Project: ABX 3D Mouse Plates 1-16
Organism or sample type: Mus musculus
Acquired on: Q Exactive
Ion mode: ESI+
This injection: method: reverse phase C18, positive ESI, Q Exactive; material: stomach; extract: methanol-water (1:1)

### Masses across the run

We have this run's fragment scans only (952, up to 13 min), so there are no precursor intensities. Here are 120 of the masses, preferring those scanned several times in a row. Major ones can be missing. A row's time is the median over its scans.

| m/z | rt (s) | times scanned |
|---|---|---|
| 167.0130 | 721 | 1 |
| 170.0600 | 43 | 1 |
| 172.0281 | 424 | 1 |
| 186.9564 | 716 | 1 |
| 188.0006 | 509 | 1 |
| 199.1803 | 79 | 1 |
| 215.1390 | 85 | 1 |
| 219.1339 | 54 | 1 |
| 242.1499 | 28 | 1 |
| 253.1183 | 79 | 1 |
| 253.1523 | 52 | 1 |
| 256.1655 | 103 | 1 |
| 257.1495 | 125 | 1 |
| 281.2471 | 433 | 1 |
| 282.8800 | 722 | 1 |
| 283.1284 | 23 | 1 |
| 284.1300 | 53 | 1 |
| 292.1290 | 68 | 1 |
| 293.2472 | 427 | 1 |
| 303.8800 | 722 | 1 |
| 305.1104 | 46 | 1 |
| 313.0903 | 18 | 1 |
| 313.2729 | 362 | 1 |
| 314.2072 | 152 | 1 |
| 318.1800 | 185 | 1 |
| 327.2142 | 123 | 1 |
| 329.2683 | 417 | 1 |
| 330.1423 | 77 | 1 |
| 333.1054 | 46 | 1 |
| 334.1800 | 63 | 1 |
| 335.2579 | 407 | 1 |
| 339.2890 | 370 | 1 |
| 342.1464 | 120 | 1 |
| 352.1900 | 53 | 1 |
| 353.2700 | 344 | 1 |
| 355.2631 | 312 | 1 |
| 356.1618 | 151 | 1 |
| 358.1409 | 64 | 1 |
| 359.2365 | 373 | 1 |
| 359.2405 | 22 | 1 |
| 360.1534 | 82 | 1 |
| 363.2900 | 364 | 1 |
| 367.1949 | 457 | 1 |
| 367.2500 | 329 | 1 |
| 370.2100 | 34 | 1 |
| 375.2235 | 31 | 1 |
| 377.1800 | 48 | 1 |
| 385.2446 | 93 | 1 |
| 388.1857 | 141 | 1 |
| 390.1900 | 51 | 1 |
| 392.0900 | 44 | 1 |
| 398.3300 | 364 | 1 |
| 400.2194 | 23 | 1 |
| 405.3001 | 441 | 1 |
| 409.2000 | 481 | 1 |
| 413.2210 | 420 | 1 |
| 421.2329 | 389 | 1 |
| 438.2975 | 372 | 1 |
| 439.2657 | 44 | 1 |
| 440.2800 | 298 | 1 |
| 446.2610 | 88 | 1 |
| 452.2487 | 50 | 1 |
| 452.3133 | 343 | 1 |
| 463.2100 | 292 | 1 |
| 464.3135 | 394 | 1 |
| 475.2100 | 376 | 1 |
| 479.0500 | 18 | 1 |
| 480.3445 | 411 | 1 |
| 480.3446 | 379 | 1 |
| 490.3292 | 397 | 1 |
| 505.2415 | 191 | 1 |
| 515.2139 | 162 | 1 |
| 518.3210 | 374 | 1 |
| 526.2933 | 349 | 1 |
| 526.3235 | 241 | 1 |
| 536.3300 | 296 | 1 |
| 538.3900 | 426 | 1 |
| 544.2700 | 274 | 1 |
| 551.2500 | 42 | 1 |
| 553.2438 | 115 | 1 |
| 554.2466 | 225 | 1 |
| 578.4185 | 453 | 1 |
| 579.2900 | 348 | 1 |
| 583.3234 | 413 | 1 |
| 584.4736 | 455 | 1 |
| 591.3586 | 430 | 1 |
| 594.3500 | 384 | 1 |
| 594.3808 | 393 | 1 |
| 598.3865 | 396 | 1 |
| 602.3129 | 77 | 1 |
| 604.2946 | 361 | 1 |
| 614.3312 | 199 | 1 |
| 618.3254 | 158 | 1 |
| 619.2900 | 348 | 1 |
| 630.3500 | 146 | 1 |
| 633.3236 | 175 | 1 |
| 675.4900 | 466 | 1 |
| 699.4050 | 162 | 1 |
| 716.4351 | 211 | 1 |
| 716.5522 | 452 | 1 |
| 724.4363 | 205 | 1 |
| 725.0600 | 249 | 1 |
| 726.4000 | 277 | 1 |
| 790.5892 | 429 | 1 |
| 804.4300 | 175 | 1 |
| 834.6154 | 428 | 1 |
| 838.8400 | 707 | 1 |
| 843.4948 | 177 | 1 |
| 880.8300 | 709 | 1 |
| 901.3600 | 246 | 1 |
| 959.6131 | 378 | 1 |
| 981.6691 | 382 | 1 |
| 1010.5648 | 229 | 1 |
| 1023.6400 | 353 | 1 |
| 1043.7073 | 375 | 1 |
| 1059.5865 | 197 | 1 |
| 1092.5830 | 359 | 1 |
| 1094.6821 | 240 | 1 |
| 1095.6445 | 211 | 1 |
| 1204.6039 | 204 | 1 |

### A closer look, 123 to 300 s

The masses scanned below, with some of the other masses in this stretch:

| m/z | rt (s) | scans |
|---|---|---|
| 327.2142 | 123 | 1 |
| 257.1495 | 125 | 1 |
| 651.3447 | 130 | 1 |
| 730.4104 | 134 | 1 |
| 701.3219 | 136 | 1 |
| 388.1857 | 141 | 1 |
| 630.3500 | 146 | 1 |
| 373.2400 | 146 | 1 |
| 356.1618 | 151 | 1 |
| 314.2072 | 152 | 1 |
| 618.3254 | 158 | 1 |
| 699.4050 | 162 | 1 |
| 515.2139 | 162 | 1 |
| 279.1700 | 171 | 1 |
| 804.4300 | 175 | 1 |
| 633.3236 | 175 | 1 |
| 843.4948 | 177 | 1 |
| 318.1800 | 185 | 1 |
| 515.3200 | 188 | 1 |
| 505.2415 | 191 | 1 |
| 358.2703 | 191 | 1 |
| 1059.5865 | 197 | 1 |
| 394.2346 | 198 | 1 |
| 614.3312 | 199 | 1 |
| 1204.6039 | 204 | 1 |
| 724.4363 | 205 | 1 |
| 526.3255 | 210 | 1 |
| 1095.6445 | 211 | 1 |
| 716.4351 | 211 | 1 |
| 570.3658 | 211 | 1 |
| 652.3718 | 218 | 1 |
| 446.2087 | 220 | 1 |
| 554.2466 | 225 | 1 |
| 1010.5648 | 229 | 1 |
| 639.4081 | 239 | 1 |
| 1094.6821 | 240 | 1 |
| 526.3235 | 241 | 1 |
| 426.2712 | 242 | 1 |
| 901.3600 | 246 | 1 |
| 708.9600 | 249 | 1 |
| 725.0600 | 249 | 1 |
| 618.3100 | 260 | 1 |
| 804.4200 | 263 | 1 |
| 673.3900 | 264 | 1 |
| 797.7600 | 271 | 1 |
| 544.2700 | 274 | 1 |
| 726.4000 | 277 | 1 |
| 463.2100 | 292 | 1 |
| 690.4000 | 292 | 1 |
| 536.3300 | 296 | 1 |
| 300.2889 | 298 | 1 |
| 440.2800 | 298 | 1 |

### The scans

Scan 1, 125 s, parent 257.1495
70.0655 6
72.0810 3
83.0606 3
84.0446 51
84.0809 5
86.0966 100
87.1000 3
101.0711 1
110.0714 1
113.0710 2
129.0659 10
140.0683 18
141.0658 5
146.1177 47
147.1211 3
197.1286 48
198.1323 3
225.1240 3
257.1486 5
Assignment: C12H21N2O4+; most likely C12H20N2O4 as [M+H]+. No structure assigned. Confidence 0.71.
Chance of each structure for C12H20N2O4 [M+H]+: Pyroglutamylleucine methyl ester, COC(=O)C(CC(C)C)NC(=O)C1CCC(=O)N1 18%; other 82%
Fragment ions: 257.1486 C12H21N2O4+ (precursor); 197.1286 C10H17N2O2+ (loss of C2H4O2); 146.1177 C7H16NO2+; 141.0658 C6H9N2O2+; 129.0659 C5H9N2O2+; 86.0966 C5H12N+; 84.0809 C5H10N+; 84.0446 C4H6NO+; 70.0655 C4H8N+

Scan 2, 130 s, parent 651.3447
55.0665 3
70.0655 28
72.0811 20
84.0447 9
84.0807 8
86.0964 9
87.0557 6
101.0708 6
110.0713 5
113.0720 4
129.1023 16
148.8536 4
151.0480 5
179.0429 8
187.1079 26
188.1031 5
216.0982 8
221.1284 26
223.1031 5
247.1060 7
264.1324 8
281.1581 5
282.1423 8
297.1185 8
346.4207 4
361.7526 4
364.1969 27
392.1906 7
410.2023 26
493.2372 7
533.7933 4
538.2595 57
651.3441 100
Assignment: Tentative composition C29H47N8O9+. Another ion of the same compound would help confirm this. Confidence 0.77.
Fragment ions: 651.3441 C29H47N8O9+ (precursor); 493.2372 C17H33N8O9+; 247.1060 C9H11N8O+; 223.1031 C6H15N4O5+; 221.1284 C12H17N2O2+; 216.0982 C8H14N3O4+; 188.1031 C7H14N3O3+; 187.1079 C8H15N2O3+; 129.1023 C6H13N2O+; 113.0720 C5H9N2O+; 110.0713 C5H8N3+; 101.0708 C4H9N2O+; 87.0557 C3H7N2O+; 86.0964 C5H12N+; 84.0807 C5H10N+; 84.0447 C4H6NO+; 72.0811 C4H10N+; 70.0655 C4H8N+

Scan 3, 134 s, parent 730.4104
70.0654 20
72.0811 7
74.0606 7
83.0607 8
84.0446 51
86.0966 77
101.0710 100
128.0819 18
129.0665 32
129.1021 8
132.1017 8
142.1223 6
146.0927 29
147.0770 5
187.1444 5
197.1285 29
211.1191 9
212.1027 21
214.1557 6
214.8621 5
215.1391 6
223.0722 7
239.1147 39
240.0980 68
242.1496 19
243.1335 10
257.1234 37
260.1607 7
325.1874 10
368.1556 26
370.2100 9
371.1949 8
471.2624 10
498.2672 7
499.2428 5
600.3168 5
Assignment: By mass alone: 147.0770 C5H11N2O3+, 146.0927 C5H12N3O2+, 132.1017 C6H14NO2+, 129.1021 C6H13N2O+, 129.0665 C5H9N2O2+, 128.0819 C5H10N3O+, 101.0710 C4H9N2O+, 86.0966 C5H12N+, 84.0446 C4H6NO+, 83.0607 C4H7N2+, 74.0606 C3H8NO+, 72.0811 C4H10N+, 70.0654 C4H8N+. Possible markers: 86.0966 (leucine or isoleucine immonium), 84.0446 (glutamate or glutamine fragment), 70.0654 (proline immonium).

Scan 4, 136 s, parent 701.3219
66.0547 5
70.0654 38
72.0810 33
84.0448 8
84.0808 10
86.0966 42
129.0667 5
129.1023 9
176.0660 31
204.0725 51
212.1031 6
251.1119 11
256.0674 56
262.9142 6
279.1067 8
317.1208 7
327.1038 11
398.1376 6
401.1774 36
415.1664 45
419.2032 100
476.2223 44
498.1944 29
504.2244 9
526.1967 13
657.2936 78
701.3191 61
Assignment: By mass alone: 129.1023 C6H13N2O+, 86.0966 C5H12N+, 84.0808 C5H10N+, 84.0448 C4H6NO+, 72.0810 C4H10N+, 70.0654 C4H8N+. Possible markers: 86.0966 (leucine or isoleucine immonium), 70.0654 (proline immonium).

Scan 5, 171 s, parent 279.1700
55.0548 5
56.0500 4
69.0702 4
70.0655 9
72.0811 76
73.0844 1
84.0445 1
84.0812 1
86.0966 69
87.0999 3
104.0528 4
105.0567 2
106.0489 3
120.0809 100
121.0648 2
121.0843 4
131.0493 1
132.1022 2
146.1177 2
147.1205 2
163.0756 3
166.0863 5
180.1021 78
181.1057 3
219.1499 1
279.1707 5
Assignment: The ion is C15H23N2O3+. Confidence 1.00.
Fragment ions: 279.1707 C15H23N2O3+ (precursor); 180.1021 C10H14NO2+ (loss of C5H9NO); 166.0863 C9H12NO2+; 120.0809 C8H10N+; 86.0966 C5H12N+; 72.0811 C4H10N+; 70.0655 C4H8N+; 55.0548 C4H7+

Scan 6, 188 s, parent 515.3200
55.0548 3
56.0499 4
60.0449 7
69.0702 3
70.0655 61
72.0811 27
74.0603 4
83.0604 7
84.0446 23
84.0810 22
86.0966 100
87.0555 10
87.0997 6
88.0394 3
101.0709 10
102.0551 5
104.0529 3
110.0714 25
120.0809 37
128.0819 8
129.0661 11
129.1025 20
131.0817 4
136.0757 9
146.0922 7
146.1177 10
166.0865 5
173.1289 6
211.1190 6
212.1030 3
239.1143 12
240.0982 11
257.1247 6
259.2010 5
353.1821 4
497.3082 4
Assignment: C23H43N6O7+; most likely C23H42N6O7 as [M+H]+. No structure assigned. Confidence 0.92.
Fragment ions: 497.3082 C23H41N6O6+ (loss of H2O); 259.2010 C13H27N2O3+; 257.1247 C10H17N4O4+; 240.0982 C10H14N3O4+; 239.1143 C10H15N4O3+; 211.1190 C9H15N4O2+; 173.1289 C8H17N2O2+; 166.0865 C9H12NO2+; 146.1177 C7H16NO2+; 146.0922 C5H12N3O2+; 136.0757 C8H10NO+; 131.0817 C5H11N2O2+; 129.1025 C6H13N2O+; 129.0661 C5H9N2O2+; 128.0819 C5H10N3O+; 120.0809 C8H10N+; 110.0714 C5H8N3+; 102.0551 C4H8NO2+; 101.0709 C4H9N2O+; 87.0555 C3H7N2O+; 86.0966 C5H12N+; 84.0810 C5H10N+; 84.0446 C4H6NO+; 83.0604 C4H7N2+; 74.0603 C3H8NO+; 72.0811 C4H10N+; 70.0655 C4H8N+; 60.0449 C2H6NO+; 56.0499 C3H6N+

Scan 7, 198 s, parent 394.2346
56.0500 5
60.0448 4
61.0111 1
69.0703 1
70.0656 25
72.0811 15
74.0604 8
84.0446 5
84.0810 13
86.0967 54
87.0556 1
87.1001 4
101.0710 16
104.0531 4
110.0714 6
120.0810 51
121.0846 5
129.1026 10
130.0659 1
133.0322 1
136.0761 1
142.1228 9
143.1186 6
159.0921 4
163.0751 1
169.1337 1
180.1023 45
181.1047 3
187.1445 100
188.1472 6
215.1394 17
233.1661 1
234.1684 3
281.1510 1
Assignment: C20H32N3O5+; most likely C20H31N3O5 as [M+H]+. No structure assigned. Confidence 0.97. Class: Polypeptides.
Chance of each structure for C20H31N3O5 [M+H]+: COC(=O)C(Cc1ccccc1)NC(=O)C(CC(C)C)NC(=O)C(N)C(C)O (in silico) 12%; CCC(C)C(NC(=O)C(N)C(C)O)C(=O)NC(Cc1ccccc1)C(=O)OC (in silico) 5%; other 83%
Fragment ions: 215.1394 C10H19N2O3+; 187.1445 C9H19N2O2+; 180.1023 C10H14NO2+; 143.1186 C7H15N2O+; 142.1228 C8H16NO+; 129.1026 C6H13N2O+; 120.0810 C8H10N+; 110.0714 C5H8N3+; 101.0710 C4H9N2O+; 86.0967 C5H12N+; 84.0810 C5H10N+; 84.0446 C4H6NO+; 74.0604 C3H8NO+; 72.0811 C4H10N+; 70.0656 C4H8N+; 56.0500 C3H6N+

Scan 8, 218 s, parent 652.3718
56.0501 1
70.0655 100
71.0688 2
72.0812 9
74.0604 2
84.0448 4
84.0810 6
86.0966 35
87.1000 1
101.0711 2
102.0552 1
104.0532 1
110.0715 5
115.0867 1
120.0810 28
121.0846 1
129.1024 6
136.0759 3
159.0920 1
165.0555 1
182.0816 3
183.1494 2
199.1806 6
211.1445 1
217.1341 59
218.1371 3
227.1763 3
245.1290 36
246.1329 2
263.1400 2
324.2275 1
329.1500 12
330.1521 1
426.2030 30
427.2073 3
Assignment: C35H50N5O7+; most likely C35H49N5O7 as [M+H]+. No structure assigned. Confidence 0.91.
Fragment ions: 426.2030 C23H28N3O5+; 329.1500 C18H21N2O4+; 245.1290 C14H17N2O2+; 217.1341 C13H17N2O+; 199.1806 C11H23N2O+; 129.1024 C6H13N2O+; 120.0810 C8H10N+; 110.0715 C5H8N3+; 86.0966 C5H12N+; 84.0810 C5H10N+; 72.0812 C4H10N+; 70.0655 C4H8N+

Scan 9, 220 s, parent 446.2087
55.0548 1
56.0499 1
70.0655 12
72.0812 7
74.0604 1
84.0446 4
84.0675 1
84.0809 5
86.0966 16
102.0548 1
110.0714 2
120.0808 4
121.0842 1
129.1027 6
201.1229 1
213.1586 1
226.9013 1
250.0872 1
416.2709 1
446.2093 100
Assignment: C21H33N3NaO4S+; most likely C21H33N3O4S as [M+Na]+. No structure assigned. Another ion of the same compound would help confirm this. Confidence 0.77.
Fragment ions: 446.2093 C21H33N3NaO4S+ (precursor); 250.0872 C11H17NNaO2S+; 201.1229 C9H17N2O3+; 129.1027 C6H13N2O+; 120.0808 C8H10N+; 110.0714 C5H8N3+; 102.0548 C4H8NO2+; 86.0966 C5H12N+; 84.0809 C5H10N+; 84.0446 C4H6NO+; 74.0604 C3H8NO+; 72.0812 C4H10N+; 70.0655 C4H8N+; 56.0499 C3H6N+; 55.0548 C4H7+

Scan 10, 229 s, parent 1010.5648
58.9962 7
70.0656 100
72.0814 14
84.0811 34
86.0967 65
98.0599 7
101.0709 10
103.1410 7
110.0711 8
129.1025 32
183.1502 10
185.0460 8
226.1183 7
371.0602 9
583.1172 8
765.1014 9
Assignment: By mass alone: 129.1025 C6H13N2O+, 110.0711 C5H8N3+, 101.0709 C4H9N2O+, 98.0599 C5H8NO+, 86.0967 C5H12N+, 84.0811 C5H10N+, 72.0814 C4H10N+, 70.0656 C4H8N+. Possible markers: 86.0967 (leucine or isoleucine immonium), 84.0811 (lysine or pipecolate immonium), 70.0656 (proline immonium).

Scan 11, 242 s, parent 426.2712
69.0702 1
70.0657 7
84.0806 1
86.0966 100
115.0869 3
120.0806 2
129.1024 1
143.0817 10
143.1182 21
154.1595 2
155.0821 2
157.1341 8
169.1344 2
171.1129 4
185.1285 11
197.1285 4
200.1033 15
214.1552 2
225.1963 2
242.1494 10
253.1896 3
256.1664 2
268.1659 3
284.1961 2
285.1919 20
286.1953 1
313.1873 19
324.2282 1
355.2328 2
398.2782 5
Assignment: C20H36N5O5+; most likely C20H35N5O5 as [M+H]+. No structure assigned. Confidence 0.97.
Fragment ions: 398.2782 C19H36N5O4+ (loss of CO); 313.1873 C14H25N4O4+; 285.1919 C13H25N4O3+; 242.1494 C11H20N3O3+; 200.1033 C8H14N3O3+; 185.1285 C9H17N2O2+; 157.1341 C8H17N2O+; 143.1182 C7H15N2O+; 143.0817 C6H11N2O2+; 86.0966 C5H12N+; 70.0657 C4H8N+

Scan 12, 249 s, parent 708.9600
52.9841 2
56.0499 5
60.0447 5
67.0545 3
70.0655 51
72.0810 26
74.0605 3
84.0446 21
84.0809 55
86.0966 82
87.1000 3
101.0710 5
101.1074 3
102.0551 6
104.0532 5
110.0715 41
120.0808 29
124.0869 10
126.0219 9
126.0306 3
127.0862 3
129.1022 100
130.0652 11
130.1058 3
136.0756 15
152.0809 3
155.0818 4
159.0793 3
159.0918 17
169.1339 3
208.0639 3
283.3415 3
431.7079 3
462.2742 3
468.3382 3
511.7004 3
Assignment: By mass alone: 159.0918 C10H11N2+, 136.0756 C8H10NO+, 130.0652 C9H8N+, 129.1022 C6H13N2O+, 124.0869 C6H10N3+, 120.0808 C8H10N+, 110.0715 C5H8N3+, 102.0551 C4H8NO2+, 86.0966 C5H12N+, 84.0809 C5H10N+, 84.0446 C4H6NO+, 72.0810 C4H10N+, 70.0655 C4H8N+, 56.0499 C3H6N+. Possible markers: 159.0918 (tryptophan immonium), 136.0756 (tyrosine immonium), 120.0808 (phenylalanine immonium).

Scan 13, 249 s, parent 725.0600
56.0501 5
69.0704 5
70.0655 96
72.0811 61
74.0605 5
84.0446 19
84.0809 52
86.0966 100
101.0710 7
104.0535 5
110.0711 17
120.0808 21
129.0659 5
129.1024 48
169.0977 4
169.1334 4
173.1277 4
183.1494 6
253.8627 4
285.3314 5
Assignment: By mass alone: 129.1024 C6H13N2O+, 129.0659 C5H9N2O2+, 120.0808 C8H10N+, 110.0711 C5H8N3+, 101.0710 C4H9N2O+, 86.0966 C5H12N+, 84.0809 C5H10N+, 84.0446 C4H6NO+, 72.0811 C4H10N+, 70.0655 C4H8N+. Possible markers: 120.0808 (phenylalanine immonium), 110.0711 (histidine immonium), 86.0966 (leucine or isoleucine immonium).

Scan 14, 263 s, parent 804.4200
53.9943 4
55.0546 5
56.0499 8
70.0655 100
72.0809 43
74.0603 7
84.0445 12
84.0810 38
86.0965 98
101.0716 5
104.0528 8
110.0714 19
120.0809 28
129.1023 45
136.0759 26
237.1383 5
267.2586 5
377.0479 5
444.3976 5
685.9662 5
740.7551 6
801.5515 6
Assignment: By mass alone: 136.0759 C8H10NO+, 129.1023 C6H13N2O+, 120.0809 C8H10N+, 110.0714 C5H8N3+, 86.0965 C5H12N+, 84.0810 C5H10N+, 84.0445 C4H6NO+, 74.0603 C3H8NO+, 72.0809 C4H10N+, 70.0655 C4H8N+, 56.0499 C3H6N+. Possible markers: 136.0759 (tyrosine immonium), 120.0809 (phenylalanine immonium), 110.0714 (histidine immonium).

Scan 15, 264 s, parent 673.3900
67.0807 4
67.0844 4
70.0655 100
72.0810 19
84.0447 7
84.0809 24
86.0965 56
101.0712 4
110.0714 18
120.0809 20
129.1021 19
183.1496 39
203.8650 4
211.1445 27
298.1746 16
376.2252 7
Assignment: C34H53N6O8+; most likely C34H52N6O8 as [M+H]+. No structure assigned. Confidence 0.98.
Fragment ions: 211.1445 C11H19N2O2+; 183.1496 C10H19N2O+; 129.1021 C6H13N2O+; 120.0809 C8H10N+; 110.0714 C5H8N3+; 86.0965 C5H12N+; 84.0809 C5H10N+; 84.0447 C4H6NO+; 72.0810 C4H10N+; 70.0655 C4H8N+

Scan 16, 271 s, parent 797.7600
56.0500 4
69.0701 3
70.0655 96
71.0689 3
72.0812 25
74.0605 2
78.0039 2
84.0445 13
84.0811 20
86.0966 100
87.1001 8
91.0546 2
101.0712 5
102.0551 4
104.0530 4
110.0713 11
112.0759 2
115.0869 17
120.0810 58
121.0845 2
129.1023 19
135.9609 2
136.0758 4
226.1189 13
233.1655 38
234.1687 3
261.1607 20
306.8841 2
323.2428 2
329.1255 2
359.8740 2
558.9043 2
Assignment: By mass alone: 129.1023 C6H13N2O+, 120.0810 C8H10N+, 115.0869 C5H11N2O+, 110.0713 C5H8N3+, 101.0712 C4H9N2O+, 86.0966 C5H12N+, 84.0811 C5H10N+, 84.0445 C4H6NO+, 72.0812 C4H10N+, 70.0655 C4H8N+. Possible markers: 120.0810 (phenylalanine immonium), 86.0966 (leucine or isoleucine immonium), 84.0811 (lysine or pipecolate immonium).

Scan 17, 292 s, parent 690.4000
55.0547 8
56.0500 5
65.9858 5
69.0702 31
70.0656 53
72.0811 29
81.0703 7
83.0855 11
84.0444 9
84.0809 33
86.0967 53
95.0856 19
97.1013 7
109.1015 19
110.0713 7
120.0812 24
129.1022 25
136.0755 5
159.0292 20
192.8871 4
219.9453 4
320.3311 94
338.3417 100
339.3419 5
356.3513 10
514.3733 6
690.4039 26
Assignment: Tentative formulas, best first: C41H56NO8+, score 0.46. By mass alone: 159.0292 C6H7O5+, 129.1022 C6H13N2O+, 120.0812 C8H10N+, 110.0713 C5H8N3+, 109.1015 C8H13+, 97.1013 C7H13+, 95.0856 C7H11+, 86.0967 C5H12N+, 84.0809 C5H10N+, 84.0444 C4H6NO+, 83.0855 C6H11+, 81.0703 C6H9+, 72.0811 C4H10N+, 70.0656 C4H8N+, 69.0702 C5H9+, 56.0500 C3H6N+, 55.0547 C4H7+. Possible markers: 120.0812 (phenylalanine immonium), 86.0967 (leucine or isoleucine immonium), 84.0809 (lysine or pipecolate immonium).

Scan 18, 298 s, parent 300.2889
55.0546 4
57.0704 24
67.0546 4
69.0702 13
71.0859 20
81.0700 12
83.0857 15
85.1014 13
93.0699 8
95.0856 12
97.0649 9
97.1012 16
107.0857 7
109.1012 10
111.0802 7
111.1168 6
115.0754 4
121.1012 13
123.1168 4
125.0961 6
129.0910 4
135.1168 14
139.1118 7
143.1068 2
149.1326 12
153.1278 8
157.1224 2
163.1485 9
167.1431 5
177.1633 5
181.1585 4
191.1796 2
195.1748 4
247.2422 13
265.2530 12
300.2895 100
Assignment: The ion is C18H38NO2+. Confidence 1.00.
Fragment ions: 300.2895 C18H38NO2+ (precursor); 265.2530 C18H33O+ (loss of H2O + NH3); 247.2422 C18H31+ (loss of 2 H2O + NH3); 163.1485 C12H19+; 157.1224 C9H17O2+; 153.1278 C10H17O+; 149.1326 C11H17+; 143.1068 C8H15O2+; 139.1118 C9H15O+; 135.1168 C10H15+; 129.0910 C7H13O2+; 125.0961 C8H13O+; 123.1168 C9H15+; 121.1012 C9H13+; 115.0754 C6H11O2+; 111.1168 C8H15+; 111.0802 C7H11O+; 109.1012 C8H13+; 107.0857 C8H11+; 97.1012 C7H13+; 97.0649 C6H9O+; 95.0856 C7H11+; 93.0699 C7H9+; 85.1014 C6H13+; 83.0857 C6H11+; 81.0700 C6H9+; 71.0859 C5H11+; 69.0702 C5H9+; 67.0546 C5H7+; 57.0704 C4H9+; 55.0546 C4H7+

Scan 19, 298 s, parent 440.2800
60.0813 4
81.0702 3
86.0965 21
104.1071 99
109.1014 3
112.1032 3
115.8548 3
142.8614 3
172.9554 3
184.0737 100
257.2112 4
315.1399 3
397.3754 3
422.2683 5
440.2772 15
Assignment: C27H38NO4+ fits the precursor's mass; [M+H]+ of C27H37NO4. Structure not assigned.
Fragment ions: 440.2772 C27H38NO4+ (precursor); 422.2683 C27H36NO3+ (loss of H2O); 257.2112 C15H29O3+; 104.1071 C5H14NO+; 86.0965 C5H12N+

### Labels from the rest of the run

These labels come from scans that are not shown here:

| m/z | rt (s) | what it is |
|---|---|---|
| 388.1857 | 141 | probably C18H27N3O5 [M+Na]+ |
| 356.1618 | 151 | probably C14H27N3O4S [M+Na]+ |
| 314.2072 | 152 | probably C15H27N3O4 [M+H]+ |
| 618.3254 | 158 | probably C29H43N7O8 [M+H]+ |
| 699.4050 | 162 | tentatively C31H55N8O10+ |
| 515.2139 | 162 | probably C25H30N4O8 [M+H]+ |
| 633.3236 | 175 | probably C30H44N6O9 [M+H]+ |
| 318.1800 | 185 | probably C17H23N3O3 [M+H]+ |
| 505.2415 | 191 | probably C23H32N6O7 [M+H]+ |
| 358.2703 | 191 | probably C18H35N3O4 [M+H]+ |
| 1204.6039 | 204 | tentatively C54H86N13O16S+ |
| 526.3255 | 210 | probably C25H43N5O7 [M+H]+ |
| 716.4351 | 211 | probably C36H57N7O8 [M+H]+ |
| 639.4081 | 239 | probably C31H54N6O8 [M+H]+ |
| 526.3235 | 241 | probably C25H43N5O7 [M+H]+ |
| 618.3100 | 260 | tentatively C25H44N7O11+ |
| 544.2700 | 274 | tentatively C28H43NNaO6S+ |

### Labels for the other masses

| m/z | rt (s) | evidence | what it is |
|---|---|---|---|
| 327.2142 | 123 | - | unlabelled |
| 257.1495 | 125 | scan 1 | probably C12H20N2O4 [M+H]+ |
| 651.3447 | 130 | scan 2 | tentatively C29H47N8O9+ |
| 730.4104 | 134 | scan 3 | unlabelled |
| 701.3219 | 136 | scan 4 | unlabelled |
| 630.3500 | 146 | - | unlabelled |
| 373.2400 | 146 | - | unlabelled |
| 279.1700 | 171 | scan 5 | C15H23N2O3+ |
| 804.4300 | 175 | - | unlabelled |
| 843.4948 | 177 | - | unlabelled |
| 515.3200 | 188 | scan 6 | probably C23H42N6O7 [M+H]+ |
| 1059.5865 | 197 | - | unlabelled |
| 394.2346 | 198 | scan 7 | probably C20H31N3O5 [M+H]+ |
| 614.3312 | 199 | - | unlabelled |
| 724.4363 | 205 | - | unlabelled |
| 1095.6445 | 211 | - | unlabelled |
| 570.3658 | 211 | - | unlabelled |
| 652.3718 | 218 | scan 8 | probably C35H49N5O7 [M+H]+ |
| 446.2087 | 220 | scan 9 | probably C21H33N3O4S [M+Na]+ |
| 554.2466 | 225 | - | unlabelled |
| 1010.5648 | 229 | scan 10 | unlabelled |
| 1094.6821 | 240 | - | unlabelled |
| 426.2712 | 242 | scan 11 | probably C20H35N5O5 [M+H]+ |
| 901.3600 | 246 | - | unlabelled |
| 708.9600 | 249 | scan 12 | unlabelled |
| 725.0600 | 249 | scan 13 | unlabelled |
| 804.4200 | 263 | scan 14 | unlabelled |
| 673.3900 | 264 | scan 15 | probably C34H52N6O8 [M+H]+ |
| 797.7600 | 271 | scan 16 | unlabelled |
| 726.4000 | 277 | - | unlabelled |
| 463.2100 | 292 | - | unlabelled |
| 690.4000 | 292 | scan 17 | unlabelled |
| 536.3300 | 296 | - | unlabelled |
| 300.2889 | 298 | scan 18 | C18H38NO2+ |
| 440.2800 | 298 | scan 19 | probably C27H37NO4 [M+H]+ |